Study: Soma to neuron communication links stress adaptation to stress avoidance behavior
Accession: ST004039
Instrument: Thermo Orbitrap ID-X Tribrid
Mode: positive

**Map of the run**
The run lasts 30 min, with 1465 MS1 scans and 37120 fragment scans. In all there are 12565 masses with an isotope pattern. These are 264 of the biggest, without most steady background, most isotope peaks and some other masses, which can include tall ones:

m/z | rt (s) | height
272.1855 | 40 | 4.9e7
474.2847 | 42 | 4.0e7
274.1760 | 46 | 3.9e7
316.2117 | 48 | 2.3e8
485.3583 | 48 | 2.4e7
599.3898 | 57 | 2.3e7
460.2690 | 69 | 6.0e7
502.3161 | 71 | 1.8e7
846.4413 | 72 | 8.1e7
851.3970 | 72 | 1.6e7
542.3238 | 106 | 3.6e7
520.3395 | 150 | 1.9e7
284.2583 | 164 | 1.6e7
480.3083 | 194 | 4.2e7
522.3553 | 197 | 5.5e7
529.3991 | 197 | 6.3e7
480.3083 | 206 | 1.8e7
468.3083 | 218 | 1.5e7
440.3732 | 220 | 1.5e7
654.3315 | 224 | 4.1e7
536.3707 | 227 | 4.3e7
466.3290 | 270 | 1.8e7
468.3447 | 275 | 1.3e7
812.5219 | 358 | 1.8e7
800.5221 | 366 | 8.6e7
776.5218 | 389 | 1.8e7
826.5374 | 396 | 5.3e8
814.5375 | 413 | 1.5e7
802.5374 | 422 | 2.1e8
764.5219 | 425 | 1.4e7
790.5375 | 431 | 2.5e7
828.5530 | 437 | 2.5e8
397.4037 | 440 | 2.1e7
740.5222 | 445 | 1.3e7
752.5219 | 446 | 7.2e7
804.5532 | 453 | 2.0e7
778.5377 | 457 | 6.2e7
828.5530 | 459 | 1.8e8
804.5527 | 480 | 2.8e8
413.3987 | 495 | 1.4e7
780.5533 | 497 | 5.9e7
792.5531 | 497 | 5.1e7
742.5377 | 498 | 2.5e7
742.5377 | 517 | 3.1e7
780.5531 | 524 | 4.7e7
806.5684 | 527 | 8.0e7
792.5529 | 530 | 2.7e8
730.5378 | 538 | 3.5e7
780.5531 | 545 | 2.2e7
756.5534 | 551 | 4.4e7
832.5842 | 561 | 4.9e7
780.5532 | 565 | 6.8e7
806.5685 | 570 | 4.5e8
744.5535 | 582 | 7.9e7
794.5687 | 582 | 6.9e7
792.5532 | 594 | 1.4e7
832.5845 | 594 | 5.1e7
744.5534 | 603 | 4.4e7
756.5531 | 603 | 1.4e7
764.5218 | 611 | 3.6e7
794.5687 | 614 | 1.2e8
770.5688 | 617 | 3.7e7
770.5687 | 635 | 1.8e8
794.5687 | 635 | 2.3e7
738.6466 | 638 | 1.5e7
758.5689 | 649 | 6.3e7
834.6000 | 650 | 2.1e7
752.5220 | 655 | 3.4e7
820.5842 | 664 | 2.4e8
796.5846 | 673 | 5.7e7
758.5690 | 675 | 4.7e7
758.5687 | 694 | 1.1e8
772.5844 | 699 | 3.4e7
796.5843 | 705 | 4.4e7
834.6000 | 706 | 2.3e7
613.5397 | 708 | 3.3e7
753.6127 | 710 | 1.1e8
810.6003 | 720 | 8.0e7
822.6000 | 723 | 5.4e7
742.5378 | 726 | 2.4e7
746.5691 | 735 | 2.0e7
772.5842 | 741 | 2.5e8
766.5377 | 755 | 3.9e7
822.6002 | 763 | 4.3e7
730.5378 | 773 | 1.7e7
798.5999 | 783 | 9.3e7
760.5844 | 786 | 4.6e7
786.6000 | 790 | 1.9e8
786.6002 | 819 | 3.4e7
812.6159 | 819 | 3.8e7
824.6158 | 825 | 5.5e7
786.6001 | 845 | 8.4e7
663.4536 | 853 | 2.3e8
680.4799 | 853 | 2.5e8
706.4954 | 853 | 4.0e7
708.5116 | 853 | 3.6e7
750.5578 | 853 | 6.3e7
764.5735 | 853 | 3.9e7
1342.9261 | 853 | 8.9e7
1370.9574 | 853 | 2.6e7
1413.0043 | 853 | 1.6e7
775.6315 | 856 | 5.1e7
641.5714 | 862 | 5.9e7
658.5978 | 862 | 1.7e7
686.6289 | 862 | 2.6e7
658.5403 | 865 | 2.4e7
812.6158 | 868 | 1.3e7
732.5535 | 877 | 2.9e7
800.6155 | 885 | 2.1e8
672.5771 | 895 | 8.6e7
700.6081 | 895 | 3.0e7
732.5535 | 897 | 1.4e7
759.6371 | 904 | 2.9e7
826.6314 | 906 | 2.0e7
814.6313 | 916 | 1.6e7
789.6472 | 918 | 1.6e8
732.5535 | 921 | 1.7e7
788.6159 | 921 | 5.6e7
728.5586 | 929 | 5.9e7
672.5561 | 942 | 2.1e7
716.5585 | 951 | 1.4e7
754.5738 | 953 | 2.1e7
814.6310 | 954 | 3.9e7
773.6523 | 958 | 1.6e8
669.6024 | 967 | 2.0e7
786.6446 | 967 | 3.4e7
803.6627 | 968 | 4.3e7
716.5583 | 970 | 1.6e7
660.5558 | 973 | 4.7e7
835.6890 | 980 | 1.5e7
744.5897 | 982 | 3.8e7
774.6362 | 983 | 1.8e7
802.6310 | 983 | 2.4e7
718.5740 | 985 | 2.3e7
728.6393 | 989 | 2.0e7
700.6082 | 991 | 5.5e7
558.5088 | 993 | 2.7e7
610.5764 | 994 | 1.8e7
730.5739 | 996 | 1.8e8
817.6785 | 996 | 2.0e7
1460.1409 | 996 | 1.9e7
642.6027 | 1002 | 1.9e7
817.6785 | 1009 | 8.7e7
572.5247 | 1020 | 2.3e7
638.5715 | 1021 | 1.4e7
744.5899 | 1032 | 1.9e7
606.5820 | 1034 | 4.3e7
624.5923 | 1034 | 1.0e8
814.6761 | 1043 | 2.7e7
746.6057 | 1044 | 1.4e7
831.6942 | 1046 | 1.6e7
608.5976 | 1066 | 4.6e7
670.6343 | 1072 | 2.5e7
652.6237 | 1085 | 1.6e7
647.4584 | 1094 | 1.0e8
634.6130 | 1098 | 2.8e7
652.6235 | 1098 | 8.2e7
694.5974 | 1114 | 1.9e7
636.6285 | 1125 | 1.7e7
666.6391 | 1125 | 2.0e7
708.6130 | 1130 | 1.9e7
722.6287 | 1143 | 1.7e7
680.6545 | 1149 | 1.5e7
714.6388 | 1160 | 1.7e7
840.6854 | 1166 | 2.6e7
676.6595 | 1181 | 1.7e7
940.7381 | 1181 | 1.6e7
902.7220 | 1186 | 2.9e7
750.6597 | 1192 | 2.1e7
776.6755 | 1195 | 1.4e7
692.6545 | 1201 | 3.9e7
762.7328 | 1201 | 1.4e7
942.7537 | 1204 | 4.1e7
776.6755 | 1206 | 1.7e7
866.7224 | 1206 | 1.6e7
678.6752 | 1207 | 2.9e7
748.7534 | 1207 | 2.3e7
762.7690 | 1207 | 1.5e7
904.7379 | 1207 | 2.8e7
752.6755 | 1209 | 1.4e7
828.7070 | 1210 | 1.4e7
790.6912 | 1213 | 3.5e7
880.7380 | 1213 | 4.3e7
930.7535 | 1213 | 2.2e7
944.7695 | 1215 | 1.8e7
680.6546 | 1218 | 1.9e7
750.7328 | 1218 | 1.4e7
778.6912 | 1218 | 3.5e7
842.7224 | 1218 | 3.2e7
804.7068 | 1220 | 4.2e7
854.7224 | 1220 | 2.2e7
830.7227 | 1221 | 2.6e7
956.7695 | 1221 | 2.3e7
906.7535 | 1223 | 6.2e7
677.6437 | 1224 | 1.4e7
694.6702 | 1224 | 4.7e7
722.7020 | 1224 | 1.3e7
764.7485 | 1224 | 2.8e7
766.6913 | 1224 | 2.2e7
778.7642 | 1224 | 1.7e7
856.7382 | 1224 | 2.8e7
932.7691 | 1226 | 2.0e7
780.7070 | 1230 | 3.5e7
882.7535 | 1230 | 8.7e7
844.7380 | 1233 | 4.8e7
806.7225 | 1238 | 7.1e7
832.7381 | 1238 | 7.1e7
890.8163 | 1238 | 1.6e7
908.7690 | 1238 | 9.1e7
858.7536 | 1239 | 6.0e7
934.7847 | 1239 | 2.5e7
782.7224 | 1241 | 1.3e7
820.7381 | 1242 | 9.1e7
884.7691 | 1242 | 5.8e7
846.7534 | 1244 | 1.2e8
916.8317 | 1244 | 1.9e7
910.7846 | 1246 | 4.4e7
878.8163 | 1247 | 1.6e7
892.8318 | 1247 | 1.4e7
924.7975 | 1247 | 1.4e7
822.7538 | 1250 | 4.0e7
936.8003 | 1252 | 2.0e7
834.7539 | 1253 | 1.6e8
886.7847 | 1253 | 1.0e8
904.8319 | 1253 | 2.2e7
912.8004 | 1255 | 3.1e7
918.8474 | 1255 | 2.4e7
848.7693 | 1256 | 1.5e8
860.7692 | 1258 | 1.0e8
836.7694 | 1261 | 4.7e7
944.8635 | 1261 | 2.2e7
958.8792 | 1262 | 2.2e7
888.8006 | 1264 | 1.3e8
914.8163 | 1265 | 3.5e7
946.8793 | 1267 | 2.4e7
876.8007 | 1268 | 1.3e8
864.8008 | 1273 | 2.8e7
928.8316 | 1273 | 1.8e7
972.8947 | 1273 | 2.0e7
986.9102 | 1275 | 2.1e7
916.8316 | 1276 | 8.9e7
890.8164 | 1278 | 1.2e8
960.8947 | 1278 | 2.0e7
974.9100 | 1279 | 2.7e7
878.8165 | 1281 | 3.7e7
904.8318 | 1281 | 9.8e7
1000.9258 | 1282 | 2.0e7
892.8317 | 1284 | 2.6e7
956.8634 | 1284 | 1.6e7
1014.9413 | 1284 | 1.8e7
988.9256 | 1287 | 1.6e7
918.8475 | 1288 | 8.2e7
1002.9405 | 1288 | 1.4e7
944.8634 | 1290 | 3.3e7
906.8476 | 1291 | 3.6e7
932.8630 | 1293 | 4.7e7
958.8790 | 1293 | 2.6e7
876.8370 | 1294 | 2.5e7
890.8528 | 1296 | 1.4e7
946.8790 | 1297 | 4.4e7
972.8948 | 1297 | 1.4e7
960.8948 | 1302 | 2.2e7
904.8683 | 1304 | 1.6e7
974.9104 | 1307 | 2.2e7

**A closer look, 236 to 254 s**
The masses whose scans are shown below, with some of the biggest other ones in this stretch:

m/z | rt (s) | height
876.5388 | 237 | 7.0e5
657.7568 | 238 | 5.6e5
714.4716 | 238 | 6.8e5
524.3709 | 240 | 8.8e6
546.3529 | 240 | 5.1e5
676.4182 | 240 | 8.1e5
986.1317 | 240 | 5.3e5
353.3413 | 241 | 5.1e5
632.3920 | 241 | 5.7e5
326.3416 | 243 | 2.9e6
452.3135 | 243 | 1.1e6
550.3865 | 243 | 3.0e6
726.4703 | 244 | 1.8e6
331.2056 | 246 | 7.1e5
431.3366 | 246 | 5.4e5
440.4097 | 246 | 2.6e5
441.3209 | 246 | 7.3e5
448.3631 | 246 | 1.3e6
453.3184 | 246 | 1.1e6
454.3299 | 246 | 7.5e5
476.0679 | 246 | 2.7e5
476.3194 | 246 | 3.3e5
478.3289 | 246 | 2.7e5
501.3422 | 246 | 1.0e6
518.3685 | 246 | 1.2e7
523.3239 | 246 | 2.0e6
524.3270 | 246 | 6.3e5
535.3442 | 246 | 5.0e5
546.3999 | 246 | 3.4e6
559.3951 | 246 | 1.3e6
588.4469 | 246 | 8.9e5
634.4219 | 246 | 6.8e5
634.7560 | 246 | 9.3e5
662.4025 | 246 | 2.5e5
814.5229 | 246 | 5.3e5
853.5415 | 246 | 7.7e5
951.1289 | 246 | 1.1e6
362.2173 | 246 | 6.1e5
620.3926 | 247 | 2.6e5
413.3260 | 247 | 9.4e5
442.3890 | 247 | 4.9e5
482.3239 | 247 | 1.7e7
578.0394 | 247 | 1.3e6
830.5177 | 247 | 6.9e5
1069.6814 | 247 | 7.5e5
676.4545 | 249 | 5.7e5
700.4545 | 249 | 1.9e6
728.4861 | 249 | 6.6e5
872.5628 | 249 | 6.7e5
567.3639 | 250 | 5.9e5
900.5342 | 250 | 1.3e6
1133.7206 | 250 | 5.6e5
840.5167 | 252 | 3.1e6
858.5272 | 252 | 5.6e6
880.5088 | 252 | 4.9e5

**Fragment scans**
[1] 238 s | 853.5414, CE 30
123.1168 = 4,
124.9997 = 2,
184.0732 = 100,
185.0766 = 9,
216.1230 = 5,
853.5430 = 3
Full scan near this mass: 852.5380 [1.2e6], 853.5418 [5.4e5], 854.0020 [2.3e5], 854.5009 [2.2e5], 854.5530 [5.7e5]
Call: Ion formula probably C46H79NO11P+. Class: Glycerophospholipids. The selected precursor is its M+1 isotope peak.

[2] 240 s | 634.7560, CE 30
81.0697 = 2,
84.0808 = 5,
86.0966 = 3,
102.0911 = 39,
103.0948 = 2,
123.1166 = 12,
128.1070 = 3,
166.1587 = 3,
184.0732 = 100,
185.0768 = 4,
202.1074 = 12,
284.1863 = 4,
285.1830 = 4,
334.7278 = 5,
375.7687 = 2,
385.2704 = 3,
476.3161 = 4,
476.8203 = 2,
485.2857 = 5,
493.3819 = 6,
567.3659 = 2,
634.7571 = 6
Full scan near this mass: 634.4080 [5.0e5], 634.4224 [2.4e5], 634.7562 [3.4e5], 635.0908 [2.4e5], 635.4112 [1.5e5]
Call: Fragments with one fitting formula: 123.1166 C9H15+, 102.0911 C5H12NO+. The spectrum may be mixed.

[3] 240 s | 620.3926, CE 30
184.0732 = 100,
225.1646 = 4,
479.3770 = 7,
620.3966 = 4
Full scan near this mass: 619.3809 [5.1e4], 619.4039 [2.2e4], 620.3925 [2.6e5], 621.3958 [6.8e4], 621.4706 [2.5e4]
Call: Ion formula probably C31H59NO9P+.
Peak formulas, by exact mass:
  184.0732 = C5H15NO4P+
  620.3966 = C31H59NO9P+ precursor

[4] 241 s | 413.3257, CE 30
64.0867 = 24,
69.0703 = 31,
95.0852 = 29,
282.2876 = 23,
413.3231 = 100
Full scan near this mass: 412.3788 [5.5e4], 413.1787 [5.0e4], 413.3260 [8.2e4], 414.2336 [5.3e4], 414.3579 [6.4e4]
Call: Ion formula probably C24H45O5+. The spectrum may be mixed.
Candidates for C24H44O5 [M+H]+, with the chance of each:
  Rickiol D, CC(O)CC(O)CC1CCCCCCCCCCCCCCC(O)C=CC(=O)O1 0.28
  CCCCCCCCCCCCCCCCC1(OC)C=CC(CC(=O)OC)OO1 0.06
  none of these 0.66
Peak formulas, by exact mass:
  69.0703 = C5H9+
  95.0852 = C7H11+
  413.3231 = C24H45O5+ precursor

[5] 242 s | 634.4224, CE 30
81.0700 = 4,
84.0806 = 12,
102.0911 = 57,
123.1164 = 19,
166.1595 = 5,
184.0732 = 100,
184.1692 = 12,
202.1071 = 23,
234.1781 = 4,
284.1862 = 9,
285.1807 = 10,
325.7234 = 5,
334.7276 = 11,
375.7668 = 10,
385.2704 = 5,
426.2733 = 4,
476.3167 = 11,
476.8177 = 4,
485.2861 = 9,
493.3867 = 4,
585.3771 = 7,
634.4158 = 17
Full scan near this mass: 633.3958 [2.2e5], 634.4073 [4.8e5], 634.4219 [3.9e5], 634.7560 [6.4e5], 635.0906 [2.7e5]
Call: Fragments with one fitting formula: 123.1164 C9H15+, 102.0911 C5H12NO+, 84.0806 C5H10N+. The spectrum may be mixed.

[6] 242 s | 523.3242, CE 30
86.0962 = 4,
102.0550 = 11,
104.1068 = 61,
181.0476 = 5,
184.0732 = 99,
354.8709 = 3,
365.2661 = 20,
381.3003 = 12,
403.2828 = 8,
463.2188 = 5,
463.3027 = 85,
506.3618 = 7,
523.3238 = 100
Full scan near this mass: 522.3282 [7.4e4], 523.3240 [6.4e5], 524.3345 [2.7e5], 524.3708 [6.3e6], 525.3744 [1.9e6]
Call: Losses from the precursor: C2H4O2 to 463.3027. Fragments with one fitting formula: 104.1068 C5H14NO+, 102.0550 C4H8NO2+. Possible markers: 104.1068 (choline).

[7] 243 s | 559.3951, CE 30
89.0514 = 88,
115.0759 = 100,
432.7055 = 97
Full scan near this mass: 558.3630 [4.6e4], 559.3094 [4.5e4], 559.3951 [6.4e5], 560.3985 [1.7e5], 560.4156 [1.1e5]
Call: Ion formula probably C29H55N2O8+. Another ion of the same compound would help confirm this.

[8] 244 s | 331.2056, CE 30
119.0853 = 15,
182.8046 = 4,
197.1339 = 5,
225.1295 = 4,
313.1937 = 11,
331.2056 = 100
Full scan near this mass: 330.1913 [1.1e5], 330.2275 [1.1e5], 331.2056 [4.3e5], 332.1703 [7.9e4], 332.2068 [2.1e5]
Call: Ion formula probably C24H27O+.
Candidates for C24H26O [M+H]+, with the chance of each:
  2,6-bis[(3,4-dimethylphenyl)methylidene]cyclohexan-1-one, Cc1ccc(C=C2CCCC(=Cc3ccc(C)c(C)c3)C2=O)cc1C 0.13
  2,6-bis[(2,4-dimethylphenyl)methylidene]cyclohexan-1-one, Cc1ccc(C=C2CCCC(=Cc3ccc(C)cc3C)C2=O)c(C)c1 0.08
  2,6-bis[(4-ethylphenyl)methylidene]cyclohexan-1-one, CCc1ccc(C=C2CCCC(=Cc3ccc(CC)cc3)C2=O)cc1 0.04
  none of these 0.75
Peak formulas, by exact mass:
  119.0853 = C9H11+
  313.1937 = C24H25+
  331.2056 = C24H27O+ precursor

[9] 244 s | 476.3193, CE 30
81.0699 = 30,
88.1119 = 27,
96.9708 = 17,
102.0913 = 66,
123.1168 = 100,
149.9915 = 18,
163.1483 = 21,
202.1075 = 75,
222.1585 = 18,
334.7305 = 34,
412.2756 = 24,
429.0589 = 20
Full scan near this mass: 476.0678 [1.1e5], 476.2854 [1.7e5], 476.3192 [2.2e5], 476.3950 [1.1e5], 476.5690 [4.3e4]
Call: Ranked ion formulas (unconfirmed): C22H47NNaO8+ 0.36. Fragments with one fitting formula: 123.1168 C9H15+, 102.0913 C5H12NO+, 88.1119 C5H14N+, 81.0699 C6H9+. The spectrum may be mixed.

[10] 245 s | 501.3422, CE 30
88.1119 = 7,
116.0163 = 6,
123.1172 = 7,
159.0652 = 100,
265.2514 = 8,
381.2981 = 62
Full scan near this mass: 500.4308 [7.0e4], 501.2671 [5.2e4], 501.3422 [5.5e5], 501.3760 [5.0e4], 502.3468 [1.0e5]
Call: Tentatively 2,3-diacetyloxypropyl 9-acetyloxyoctadecanoate, CCCCCCCCCC(CCCCCCCC(=O)OCC(COC(C)=O)OC(C)=O)OC(C)=O or a related isomer (C27H48O8, [M+H]+).
Peak formulas, by exact mass:
  123.1172 = C9H15+
  159.0652 = C7H11O4+
  265.2514 = C18H33O+
  381.2981 = C23H41O4+

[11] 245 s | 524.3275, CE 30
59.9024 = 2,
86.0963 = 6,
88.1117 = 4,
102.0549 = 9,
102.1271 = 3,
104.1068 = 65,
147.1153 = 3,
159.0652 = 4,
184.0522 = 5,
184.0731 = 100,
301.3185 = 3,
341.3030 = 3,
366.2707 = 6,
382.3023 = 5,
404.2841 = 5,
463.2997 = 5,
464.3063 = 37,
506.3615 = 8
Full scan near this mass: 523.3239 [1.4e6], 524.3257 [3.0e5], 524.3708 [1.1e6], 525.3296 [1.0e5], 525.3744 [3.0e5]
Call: Losses from the precursor: C2H4O2 to 464.3063. Fragments with one fitting formula: 104.1068 C5H14NO+, 102.0549 C4H8NO2+, 86.0963 C5H12N+. Possible markers: 104.1068 (choline). The spectrum may be mixed.

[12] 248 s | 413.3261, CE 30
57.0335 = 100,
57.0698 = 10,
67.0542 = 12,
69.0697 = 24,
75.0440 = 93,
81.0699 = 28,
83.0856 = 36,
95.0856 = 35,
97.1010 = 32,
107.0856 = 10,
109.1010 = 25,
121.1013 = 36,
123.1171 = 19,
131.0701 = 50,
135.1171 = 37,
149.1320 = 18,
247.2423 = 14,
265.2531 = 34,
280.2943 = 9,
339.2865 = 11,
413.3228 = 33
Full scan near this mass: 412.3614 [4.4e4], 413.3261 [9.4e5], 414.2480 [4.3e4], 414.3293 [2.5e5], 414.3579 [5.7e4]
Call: C24H45O5+; most likely C24H44O5 as [M+H]+. No structure assigned.
Peak formulas, by exact mass:
  57.0335 = C3H5O+
  57.0698 = C4H9+
  67.0542 = C5H7+
  69.0697 = C5H9+
  75.0440 = C3H7O2+
  81.0699 = C6H9+
  83.0856 = C6H11+
  95.0856 = C7H11+
  97.1010 = C7H13+
  107.0856 = C8H11+
  109.1010 = C8H13+
  121.1013 = C9H13+
  123.1171 = C9H15+
  131.0701 = C6H11O3+
  135.1171 = C10H15+
  149.1320 = C11H17+
  247.2423 = C18H31+
  413.3228 = C24H45O5+ precursor

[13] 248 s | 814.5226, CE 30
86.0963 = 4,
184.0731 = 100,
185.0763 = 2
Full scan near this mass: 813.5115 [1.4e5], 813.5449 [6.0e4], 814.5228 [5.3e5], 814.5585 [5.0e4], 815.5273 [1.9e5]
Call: Ion formula probably C43H77NO11P+. Class: Glycerophospholipids.
Peak formulas, by exact mass:
  86.0963 = C5H12N+
  184.0731 = C5H15NO4P+

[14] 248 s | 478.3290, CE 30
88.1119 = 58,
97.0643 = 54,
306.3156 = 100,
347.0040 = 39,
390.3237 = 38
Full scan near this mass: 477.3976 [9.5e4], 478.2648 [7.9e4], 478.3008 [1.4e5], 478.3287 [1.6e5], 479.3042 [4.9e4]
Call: Ion formula probably C24H49NO6P+. The spectrum may be mixed.
Peak formulas, by exact mass:
  88.1119 = C5H14N+
  97.0643 = C6H9O+
  306.3156 = C21H40N+

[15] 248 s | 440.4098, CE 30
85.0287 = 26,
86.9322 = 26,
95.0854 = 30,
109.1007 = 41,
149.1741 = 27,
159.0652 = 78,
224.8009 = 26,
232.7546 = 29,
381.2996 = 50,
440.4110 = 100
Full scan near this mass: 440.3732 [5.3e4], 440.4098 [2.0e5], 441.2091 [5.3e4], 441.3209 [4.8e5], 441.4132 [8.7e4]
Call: Ion formula probably C27H54NO3+. Another ion of the same compound would help confirm this. Some main peaks are unassigned, so the spectrum may be mixed.

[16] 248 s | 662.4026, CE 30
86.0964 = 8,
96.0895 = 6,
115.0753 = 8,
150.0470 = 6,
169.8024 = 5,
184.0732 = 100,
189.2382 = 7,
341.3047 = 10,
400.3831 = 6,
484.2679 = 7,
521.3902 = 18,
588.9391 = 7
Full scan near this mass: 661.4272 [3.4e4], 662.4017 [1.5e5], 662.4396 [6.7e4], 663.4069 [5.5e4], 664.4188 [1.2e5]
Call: Ion formula probably C33H61NO10P+.
Peak formulas, by exact mass:
  86.0964 = C5H12N+
  115.0753 = C6H11O2+
  184.0732 = C5H15NO4P+
  341.3047 = C21H41O3+

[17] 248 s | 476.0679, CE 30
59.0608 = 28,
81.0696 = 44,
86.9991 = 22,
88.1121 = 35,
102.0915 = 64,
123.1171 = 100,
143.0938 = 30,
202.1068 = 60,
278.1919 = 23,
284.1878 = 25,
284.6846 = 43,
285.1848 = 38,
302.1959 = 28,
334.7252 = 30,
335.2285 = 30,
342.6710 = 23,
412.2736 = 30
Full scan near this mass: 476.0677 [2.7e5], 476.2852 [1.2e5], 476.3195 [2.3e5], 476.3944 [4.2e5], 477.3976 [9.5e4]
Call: Fragments with one fitting formula: 102.0915 C5H12NO+, 88.1121 C5H14N+, 81.0696 C6H9+. The spectrum may be mixed.

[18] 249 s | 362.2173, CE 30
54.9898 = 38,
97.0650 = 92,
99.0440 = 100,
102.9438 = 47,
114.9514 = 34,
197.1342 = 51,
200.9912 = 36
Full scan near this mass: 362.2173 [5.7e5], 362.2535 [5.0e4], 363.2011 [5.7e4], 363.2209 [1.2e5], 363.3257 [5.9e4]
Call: The ion is C17H32NO7+. A better scan would help confirm this.

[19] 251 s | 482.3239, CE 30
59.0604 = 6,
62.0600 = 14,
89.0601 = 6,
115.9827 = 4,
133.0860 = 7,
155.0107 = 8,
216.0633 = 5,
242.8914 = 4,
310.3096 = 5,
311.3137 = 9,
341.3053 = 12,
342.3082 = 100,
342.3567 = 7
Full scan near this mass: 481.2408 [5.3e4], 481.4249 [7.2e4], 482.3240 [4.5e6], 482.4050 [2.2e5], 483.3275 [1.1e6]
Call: The ion is C23H49NO7P+.

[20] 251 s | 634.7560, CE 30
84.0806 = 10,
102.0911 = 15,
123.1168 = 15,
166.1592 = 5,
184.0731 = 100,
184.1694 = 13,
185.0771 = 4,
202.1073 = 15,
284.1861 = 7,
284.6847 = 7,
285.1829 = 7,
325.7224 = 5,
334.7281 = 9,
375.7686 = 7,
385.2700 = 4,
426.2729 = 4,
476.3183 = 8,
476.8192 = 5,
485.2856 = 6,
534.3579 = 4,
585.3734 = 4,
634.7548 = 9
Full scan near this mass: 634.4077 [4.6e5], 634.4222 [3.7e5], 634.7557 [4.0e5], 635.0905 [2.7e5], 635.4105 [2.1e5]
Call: Fragments with one fitting formula: 123.1168 C9H15+, 102.0911 C5H12NO+, 84.0806 C5H10N+. The spectrum may be mixed.

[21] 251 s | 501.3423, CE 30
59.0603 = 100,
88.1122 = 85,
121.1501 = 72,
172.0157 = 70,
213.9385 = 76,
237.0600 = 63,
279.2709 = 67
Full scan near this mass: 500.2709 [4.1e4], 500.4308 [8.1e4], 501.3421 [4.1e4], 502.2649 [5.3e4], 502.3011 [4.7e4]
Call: The ion is C27H49O8+. A better scan would help confirm this. The spectrum may be mixed.

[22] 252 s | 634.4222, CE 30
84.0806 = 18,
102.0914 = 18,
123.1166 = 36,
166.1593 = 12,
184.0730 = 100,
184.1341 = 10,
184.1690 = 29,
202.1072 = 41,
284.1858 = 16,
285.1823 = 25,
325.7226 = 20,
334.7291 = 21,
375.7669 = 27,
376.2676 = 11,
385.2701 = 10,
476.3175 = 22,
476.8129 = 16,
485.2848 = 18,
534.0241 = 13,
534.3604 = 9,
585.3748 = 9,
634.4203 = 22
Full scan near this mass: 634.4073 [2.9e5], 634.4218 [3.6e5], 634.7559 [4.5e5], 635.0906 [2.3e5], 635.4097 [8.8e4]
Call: Fragments with one fitting formula: 123.1166 C9H15+, 102.0914 C5H12NO+, 84.0806 C5H10N+. Possible markers: 84.0806 (lysine or pipecolate immonium). The spectrum may be mixed.

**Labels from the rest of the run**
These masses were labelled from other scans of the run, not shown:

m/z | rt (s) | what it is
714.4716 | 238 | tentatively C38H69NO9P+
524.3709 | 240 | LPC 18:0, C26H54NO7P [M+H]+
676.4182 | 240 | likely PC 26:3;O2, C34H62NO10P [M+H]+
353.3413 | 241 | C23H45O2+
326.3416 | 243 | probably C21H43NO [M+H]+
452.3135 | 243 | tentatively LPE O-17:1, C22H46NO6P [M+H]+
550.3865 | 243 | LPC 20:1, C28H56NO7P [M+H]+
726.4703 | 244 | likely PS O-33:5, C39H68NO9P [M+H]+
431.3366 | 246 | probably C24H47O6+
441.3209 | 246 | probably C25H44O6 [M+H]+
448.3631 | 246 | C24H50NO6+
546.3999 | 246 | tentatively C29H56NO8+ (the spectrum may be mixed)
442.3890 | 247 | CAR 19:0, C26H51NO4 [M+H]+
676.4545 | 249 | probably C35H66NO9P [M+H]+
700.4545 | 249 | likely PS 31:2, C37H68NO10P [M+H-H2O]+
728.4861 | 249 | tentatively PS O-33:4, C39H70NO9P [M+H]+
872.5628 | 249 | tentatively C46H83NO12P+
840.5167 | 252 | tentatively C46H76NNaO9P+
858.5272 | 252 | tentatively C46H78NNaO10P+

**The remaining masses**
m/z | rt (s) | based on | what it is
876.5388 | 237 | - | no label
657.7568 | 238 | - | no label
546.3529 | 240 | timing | probably [M+Na]+ of the molecule that gives 524.3709 (LPC 18:0)
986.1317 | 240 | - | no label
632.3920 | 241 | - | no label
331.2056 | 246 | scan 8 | tentatively C24H27O+
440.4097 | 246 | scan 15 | tentatively C27H54NO3+ (the spectrum may be mixed)
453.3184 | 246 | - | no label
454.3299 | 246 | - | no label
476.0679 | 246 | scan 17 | no label
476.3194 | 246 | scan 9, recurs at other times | no label (perhaps background, or a peak's tail)
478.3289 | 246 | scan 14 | tentatively C24H49NO6P+ (the spectrum may be mixed)
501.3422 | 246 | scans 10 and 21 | tentatively 2,3-diacetyloxypropyl 9-acetyloxyoctadecanoate or an isomer, C27H48O8 [M+H]+
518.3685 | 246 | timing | probably [M+NH4]+ of the molecule that gives 501.3422 (C27H48O8)
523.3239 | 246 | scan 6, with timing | probably [M+Na]+ of the molecule that gives 501.3422 (C27H48O8)
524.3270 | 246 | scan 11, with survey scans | probably an isotope peak of 523.3239
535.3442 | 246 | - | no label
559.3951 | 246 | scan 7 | tentatively C29H55N2O8+
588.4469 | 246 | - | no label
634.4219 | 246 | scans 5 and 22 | no label
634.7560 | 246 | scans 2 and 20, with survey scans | probably an isotope peak of 634.4219
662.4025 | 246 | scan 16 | tentatively C33H61NO10P+
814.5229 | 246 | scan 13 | tentatively C43H77NO11P+
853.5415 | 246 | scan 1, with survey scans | probably an isotope peak of 852.5381
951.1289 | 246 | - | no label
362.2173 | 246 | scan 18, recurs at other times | probably C17H32NO7+ (perhaps background, or a peak's tail)
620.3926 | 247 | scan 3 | tentatively C31H59NO9P+
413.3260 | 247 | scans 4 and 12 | probably C24H44O5 [M+H]+
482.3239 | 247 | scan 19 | probably C23H49NO7P+
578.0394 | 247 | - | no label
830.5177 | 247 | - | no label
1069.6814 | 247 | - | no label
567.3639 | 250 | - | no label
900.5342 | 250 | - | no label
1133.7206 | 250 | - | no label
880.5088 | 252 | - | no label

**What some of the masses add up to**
- At 240 s, 2 masses probably come from one molecule, LPC 18:0 (C26H54NO7P): 524.3709 [M+H]+ and 546.3529 [M+Na]+.
- At 246 s, 3 masses probably come from one molecule, tentatively 2,3-diacetyloxypropyl 9-acetyloxyoctadecanoate or an isomer (C27H48O8): 501.3422 [M+H]+, 523.3239 [M+Na]+ and 518.3685 [M+NH4]+.